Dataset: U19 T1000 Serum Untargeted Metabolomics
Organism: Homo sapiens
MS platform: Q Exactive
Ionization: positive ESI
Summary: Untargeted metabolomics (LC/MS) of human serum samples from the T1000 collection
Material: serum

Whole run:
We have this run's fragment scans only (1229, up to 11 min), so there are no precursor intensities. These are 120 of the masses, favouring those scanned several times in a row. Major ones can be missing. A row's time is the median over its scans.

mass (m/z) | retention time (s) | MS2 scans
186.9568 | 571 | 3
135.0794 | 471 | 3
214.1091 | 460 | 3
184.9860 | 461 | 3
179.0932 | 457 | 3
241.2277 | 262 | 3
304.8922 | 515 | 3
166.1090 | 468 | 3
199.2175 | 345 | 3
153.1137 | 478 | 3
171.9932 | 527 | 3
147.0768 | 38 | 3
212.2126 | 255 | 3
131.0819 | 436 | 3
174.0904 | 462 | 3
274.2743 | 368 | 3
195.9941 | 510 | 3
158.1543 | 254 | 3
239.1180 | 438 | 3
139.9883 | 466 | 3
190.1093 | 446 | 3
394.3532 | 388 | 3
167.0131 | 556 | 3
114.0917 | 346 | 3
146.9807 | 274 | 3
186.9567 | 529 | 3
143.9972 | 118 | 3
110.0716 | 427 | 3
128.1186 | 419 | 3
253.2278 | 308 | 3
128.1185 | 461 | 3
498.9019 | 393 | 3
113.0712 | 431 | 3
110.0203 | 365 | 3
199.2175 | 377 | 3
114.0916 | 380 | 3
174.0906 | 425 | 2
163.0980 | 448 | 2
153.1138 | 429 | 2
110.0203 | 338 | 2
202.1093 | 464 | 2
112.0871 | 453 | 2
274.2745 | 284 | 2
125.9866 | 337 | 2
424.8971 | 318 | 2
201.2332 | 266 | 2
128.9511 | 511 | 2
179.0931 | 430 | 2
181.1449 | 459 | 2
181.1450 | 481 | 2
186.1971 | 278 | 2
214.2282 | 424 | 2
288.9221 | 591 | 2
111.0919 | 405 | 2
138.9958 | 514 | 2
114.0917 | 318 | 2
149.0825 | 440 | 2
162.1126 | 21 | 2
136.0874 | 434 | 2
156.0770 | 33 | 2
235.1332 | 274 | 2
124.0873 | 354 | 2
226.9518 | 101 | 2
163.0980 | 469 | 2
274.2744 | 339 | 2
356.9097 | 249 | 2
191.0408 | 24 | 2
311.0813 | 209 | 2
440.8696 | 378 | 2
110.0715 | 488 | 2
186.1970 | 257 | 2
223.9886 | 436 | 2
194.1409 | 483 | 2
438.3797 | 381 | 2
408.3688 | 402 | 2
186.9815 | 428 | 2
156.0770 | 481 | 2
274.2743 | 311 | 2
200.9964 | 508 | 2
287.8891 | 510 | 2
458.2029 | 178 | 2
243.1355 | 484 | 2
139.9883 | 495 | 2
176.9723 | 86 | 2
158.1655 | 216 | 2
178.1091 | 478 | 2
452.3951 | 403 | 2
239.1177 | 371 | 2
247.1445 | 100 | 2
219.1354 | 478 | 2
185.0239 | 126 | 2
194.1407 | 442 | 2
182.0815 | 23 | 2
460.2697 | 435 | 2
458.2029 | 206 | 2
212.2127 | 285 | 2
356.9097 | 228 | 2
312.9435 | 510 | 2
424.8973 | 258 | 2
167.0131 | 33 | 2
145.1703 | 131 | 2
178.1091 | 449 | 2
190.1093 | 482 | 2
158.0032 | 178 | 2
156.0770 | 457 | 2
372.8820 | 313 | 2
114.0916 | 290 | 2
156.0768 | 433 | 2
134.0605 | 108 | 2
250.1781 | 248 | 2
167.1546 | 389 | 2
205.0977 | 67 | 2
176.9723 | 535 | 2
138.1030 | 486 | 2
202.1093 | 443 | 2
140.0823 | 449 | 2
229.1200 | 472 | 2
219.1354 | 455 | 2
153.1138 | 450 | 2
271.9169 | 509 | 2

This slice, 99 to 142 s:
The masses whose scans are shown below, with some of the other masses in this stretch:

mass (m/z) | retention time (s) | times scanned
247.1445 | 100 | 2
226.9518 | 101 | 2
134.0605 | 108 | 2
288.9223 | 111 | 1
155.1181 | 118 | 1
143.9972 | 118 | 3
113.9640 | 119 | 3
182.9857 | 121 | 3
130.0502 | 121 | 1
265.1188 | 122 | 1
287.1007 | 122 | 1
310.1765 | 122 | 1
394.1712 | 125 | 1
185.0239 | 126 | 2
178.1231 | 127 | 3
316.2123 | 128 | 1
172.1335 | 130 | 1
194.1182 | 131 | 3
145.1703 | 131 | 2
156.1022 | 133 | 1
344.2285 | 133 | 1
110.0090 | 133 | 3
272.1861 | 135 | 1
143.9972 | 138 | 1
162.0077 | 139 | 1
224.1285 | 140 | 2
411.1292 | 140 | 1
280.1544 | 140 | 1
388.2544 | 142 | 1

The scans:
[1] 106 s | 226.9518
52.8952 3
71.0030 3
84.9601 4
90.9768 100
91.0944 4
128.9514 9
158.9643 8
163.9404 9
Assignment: Likely salt cluster ion.

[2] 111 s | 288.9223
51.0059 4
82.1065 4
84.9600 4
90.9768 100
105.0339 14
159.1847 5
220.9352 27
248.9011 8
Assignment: Likely inorganic or metal-containing ion.

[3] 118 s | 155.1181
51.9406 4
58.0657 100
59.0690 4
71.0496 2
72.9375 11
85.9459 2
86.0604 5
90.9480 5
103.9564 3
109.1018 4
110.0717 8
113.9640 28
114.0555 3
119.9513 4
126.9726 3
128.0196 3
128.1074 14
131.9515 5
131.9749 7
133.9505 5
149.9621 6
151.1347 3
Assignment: Mass differences fit HCN to 128.1074. Assigned product ions: 128.1074 C7H14NO+, 58.0657 C3H8N+. Ion C8H15N2O+, likely [M+H]+ of C8H14N2O; structure open.
Candidates for C8H14N2O [M+H]+, with the chance of each:
- N-(2-cyanopropan-2-yl)-2-methylpropanamide, CC(C)C(=O)NC(C)(C)C#N, p=0.09
- N-(1-cyanopropyl)butanamide, CCCC(=O)NC(C#N)CC, p=0.07
- N-(1-cyanopropyl)-2-methylpropanamide, CCC(C#N)NC(=O)C(C)C, p=0.06
- not listed, p=0.78

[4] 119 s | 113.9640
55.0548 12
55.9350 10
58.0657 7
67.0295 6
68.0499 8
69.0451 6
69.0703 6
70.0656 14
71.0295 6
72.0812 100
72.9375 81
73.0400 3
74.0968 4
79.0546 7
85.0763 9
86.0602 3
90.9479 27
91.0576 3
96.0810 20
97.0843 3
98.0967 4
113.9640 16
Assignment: Likely iron adduct ion: FeC2H4NO+. A better scan would help confirm this.

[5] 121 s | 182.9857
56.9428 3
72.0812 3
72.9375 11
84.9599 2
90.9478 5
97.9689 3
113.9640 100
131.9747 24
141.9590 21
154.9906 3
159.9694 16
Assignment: Likely inorganic or metal-containing ion.

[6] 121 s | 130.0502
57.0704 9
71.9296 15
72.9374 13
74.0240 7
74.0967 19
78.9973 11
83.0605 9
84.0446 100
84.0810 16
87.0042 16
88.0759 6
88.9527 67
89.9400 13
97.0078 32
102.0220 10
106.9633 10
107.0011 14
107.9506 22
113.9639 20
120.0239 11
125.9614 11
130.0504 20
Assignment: Mass differences fit CH2O2 to 84.0446. Assigned product ions: 84.0446 C4H6NO+, 74.0240 C2H4NO2+. The ion is C5H8NO3+. Possibly formed in the source. Some main peaks are unassigned, so the spectrum may be mixed.

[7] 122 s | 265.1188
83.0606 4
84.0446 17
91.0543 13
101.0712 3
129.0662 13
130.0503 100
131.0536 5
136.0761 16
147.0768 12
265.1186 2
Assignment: Fragment formulas: 136.0761 C8H10NO+, 130.0503 C5H8NO3+, 84.0446 C4H6NO+. Level 2: Phenylacetylglutamine | C13H16N2O4 | [M+H]+ | c1ccc(CC(=O)NC(CCC(N)=O)C(=O)O)cc1 Stereochemistry is not determined. Belongs to Organic acids and derivatives / Carboxylic acids and derivatives.

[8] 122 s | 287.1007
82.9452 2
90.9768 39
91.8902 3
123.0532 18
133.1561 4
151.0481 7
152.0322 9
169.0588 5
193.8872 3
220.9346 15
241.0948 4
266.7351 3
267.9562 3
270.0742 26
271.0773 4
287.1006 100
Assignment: Appears at about the same time as scan 7, and together they fit one molecule, C13H16N2O4, as [M+H]+ there and [M+Na]+ here. Mass differences fit NH3 to 270.0742. Fragment formulas: 270.0742 C13H13NNaO4+, 152.0322 C5H7NNaO3+, 123.0532 C4H8N2NaO+. [M+Na]+ of C13H16N2O4: Phenylacetylglutamine, NC(=O)CCC(NC(=O)Cc1ccccc1)C(=O)O. Class: Carboxylic acids and derivatives.
Candidates for C13H16N2O4 [M+Na]+, with the chance of each:
- Phenylacetylglutamine, NC(=O)CCC(NC(=O)Cc1ccccc1)C(=O)O, p=0.93
- not listed, p=0.07

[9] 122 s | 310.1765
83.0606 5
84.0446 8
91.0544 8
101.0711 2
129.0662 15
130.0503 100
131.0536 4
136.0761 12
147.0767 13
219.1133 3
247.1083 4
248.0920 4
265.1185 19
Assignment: Mass differences fit C2H7N to 265.1185. Fragments: 265.1185 C13H17N2O4+, 130.0503 C5H8NO3+, 129.0662 C5H9N2O2+. Best ion formula, uncertain: C15H24N3O4+. Class: Carboxylic acids and derivatives.

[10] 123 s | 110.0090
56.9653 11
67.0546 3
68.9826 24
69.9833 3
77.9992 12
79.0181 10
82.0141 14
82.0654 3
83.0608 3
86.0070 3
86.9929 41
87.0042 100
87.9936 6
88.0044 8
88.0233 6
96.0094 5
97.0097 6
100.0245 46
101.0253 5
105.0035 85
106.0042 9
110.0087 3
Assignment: Likely magnesium adduct ion: MgC3H4NO2+.

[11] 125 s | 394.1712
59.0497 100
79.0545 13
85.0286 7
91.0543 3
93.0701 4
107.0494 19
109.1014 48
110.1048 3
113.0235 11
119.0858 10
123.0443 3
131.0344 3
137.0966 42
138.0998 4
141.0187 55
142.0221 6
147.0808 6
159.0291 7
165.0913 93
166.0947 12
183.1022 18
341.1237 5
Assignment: Fragment formulas: 165.0913 C10H13O2+, 59.0497 C3H7O+. Ion C16H28NO10+, likely [M+NH4]+ of C16H24O10; structure open.

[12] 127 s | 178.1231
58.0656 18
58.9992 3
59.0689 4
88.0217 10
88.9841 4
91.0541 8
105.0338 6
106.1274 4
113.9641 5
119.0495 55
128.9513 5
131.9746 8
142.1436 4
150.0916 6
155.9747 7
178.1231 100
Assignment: Mass differences fit C2H4 to 150.0916, C3H9N to 119.0495. The ion is C11H16NO+. A better scan would help confirm this.

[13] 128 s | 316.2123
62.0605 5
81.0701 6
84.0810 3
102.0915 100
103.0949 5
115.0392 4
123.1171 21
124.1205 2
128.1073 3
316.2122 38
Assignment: Assigned product ions: 123.1171 C9H15+, 102.0915 C5H12NO+, 81.0701 C6H9+, 62.0605 C2H8NO+. Ion C16H30NO5+, likely [M+H]+ of C16H29NO5; structure open. Class: Fatty Acyls.
Candidates for C16H29NO5 [M+H]+, with the chance of each:
- COC(=O)CCC(=O)OCCN1C(C)(C)CC(O)CC1(C)C, p=0.11
- CC1(C)CC(OC(=O)CCCC(=O)O)CC(C)(C)N1CCO (in silico), p=0.03
- COC(=O)CCC(=O)OC1CC(C)(C)N(CCO)C(C)(C)C1 (in silico), p=0.03
- not listed, p=0.83

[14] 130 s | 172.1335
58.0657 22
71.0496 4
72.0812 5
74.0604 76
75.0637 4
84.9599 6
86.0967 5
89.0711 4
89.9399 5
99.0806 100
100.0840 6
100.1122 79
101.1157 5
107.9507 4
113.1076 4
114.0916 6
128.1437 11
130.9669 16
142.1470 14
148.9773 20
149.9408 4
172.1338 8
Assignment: Mass differences fit CO2 to 128.1437. Fragment formulas: 100.1122 C6H14N+, 99.0806 C6H11O+, 74.0604 C3H8NO+. Ion C9H18NO2+, likely [M+H]+ of C9H17NO2; structure open.

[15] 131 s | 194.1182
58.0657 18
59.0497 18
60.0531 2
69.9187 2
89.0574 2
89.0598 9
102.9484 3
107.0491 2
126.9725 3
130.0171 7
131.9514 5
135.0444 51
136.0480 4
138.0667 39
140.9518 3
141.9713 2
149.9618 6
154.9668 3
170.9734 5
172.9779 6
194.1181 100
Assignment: Mass differences fit C3H9N to 135.0444. Assigned ions: 135.0444 C8H7O2+, 107.0491 C7H7O+, 59.0497 C3H7O+, 58.0657 C3H8N+. Ion C11H16NO2+, likely [M+H]+ of C11H15NO2; structure open.
Candidates for C11H15NO2 [M+H]+, with the chance of each:
- Butyl 4-aminobenzoate, CCCCOC(=O)c1ccc(N)cc1, p=0.07
- CNC(C)Cc1cccc(C(=O)O)c1 (in silico), p=0.03
- not listed, p=0.90

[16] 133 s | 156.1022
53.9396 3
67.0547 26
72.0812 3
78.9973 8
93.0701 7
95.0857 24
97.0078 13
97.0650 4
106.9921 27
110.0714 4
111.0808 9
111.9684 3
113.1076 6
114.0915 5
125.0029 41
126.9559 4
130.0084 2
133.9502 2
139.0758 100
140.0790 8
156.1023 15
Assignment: Fragments: 139.0758 C8H11O2+, 95.0857 C7H11+, 67.0547 C5H7+. The ion is C8H14NO2+.

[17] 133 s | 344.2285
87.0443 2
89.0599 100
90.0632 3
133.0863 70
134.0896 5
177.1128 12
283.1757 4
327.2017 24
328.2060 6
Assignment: Fragment formulas: 133.0863 C6H13O3+, 89.0599 C4H9O2+. [M+NH4]+ of C14H30O8: heptaethylene glycol, OCCOCCOCCOCCOCCOCCOCCO. Class: Organooxygen compounds.
Candidates for C14H30O8 [M+NH4]+, with the chance of each:
- heptaethylene glycol, OCCOCCOCCOCCOCCOCCOCCO, p=0.96
- not listed, p=0.04

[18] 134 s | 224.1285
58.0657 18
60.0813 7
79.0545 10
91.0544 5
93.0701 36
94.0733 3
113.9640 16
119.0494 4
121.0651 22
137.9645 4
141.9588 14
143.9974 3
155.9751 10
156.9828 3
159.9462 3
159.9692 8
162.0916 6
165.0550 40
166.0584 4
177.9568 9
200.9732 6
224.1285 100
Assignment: Peaks explained: 165.0550 C9H9O3+, 121.0651 C8H9O+, 93.0701 C7H9+, 58.0657 C3H8N+. The ion is C12H18NO3+.

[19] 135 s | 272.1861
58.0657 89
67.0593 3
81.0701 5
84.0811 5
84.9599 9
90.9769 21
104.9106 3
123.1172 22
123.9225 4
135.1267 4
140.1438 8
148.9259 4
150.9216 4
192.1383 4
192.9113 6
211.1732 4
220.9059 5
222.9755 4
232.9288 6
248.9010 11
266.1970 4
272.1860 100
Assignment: Fragments: 123.1172 C9H15+, 58.0657 C3H8N+. Ion C14H26NO4+, likely [M+H]+ of C14H25NO4; structure open.
Candidates for C14H25NO4 [M+H]+, with the chance of each:
- CC1(C)CC(OC(=O)CCCC(=O)O)CC(C)(C)N1, p=0.35
- COC(=O)CCC(=O)OC1CC(C)(C)NC(C)(C)C1, p=0.26
- CC(CC(=O)OC1CC(C)(C)NC(C)(C)C1)C(=O)O, p=0.05
- not listed, p=0.34

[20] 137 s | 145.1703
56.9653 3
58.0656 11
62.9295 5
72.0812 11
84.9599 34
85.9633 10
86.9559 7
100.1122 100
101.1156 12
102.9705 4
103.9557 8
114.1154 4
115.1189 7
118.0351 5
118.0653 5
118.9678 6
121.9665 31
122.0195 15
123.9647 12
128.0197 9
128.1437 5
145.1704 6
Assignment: Mass differences fit C2H7N to 100.1122. Fragments: 100.1122 C6H14N+, 72.0812 C4H10N+, 58.0656 C3H8N+. Ion C8H21N2+, likely [M+H]+ of C8H20N2; structure open. Class: Organonitrogen compounds.
Candidates for C8H20N2 [M+H]+, with the chance of each:
- N,N'-diethylbutane-1,4-diamine, CCNCCCCNCC, p=0.15
- not listed, p=0.85

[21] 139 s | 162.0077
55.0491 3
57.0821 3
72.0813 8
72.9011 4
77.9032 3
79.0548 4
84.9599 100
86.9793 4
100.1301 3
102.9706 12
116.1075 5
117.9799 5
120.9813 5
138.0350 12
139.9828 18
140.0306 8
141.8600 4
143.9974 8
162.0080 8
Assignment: Likely inorganic or metal-containing ion.

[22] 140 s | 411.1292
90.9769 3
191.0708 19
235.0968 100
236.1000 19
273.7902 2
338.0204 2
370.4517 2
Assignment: Mass differences fit C6H8O6 to 235.0968. Assigned product ions: 235.0968 C13H15O4+, 191.0708 C11H11O3+. Best ion formula, uncertain: C19H23O10+.

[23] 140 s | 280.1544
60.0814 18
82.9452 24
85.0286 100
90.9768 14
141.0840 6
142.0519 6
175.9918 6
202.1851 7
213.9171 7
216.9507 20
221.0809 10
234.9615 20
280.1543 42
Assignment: Fragments: 221.0809 C12H13O4+, 85.0286 C4H5O2+, 60.0814 C3H10N+. The ion is C15H22NO4+.

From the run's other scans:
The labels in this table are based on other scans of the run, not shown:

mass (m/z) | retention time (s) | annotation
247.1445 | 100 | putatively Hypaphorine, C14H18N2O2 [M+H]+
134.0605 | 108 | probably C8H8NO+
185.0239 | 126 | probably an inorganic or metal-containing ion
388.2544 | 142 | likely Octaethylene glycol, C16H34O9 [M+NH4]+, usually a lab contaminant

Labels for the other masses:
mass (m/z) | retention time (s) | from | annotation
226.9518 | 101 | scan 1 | probably a salt cluster ion
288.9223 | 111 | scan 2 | probably an inorganic or metal-containing ion
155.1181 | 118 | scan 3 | probably C8H14N2O [M+H]+
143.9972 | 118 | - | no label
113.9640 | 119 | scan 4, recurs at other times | probably an iron adduct ion (perhaps background, or a peak's tail)
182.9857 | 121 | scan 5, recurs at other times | probably an inorganic or metal-containing ion (perhaps background, or a peak's tail)
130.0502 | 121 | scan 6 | probably C5H8NO3+ (the spectrum may be mixed)
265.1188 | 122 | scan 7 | putatively Phenylacetylglutamine, C13H16N2O4 [M+H]+
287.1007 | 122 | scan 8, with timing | probably [M+Na]+ of the molecule that gives 265.1188 (putatively Phenylacetylglutamine)
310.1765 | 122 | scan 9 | tentatively C15H24N3O4+
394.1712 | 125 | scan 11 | probably C16H24O10 [M+NH4]+
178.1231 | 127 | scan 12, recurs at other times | probably C11H16NO+ (perhaps background, or a peak's tail)
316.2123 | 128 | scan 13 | probably C16H29NO5 [M+H]+
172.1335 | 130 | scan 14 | probably C9H17NO2 [M+H]+
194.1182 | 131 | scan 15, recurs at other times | probably C11H15NO2 [M+H]+ (perhaps background, or a peak's tail)
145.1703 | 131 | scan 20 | probably C8H20N2 [M+H]+
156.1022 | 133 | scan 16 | C8H14NO2+
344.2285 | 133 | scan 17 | heptaethylene glycol, C14H30O8 [M+NH4]+, usually a lab contaminant
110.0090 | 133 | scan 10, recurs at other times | probably a magnesium adduct ion (perhaps background, or a peak's tail)
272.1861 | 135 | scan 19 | probably C14H25NO4 [M+H]+
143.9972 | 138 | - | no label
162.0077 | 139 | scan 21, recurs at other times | probably an inorganic or metal-containing ion (perhaps background, or a peak's tail)
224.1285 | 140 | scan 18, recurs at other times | C12H18NO3+ (perhaps background, or a peak's tail)
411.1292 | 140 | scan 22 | tentatively C19H23O10+
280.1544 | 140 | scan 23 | C15H22NO4+

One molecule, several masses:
- At 122 s, 2 masses probably come from one molecule, putatively Phenylacetylglutamine (C13H16N2O4): 265.1188 [M+H]+ and 287.1007 [M+Na]+.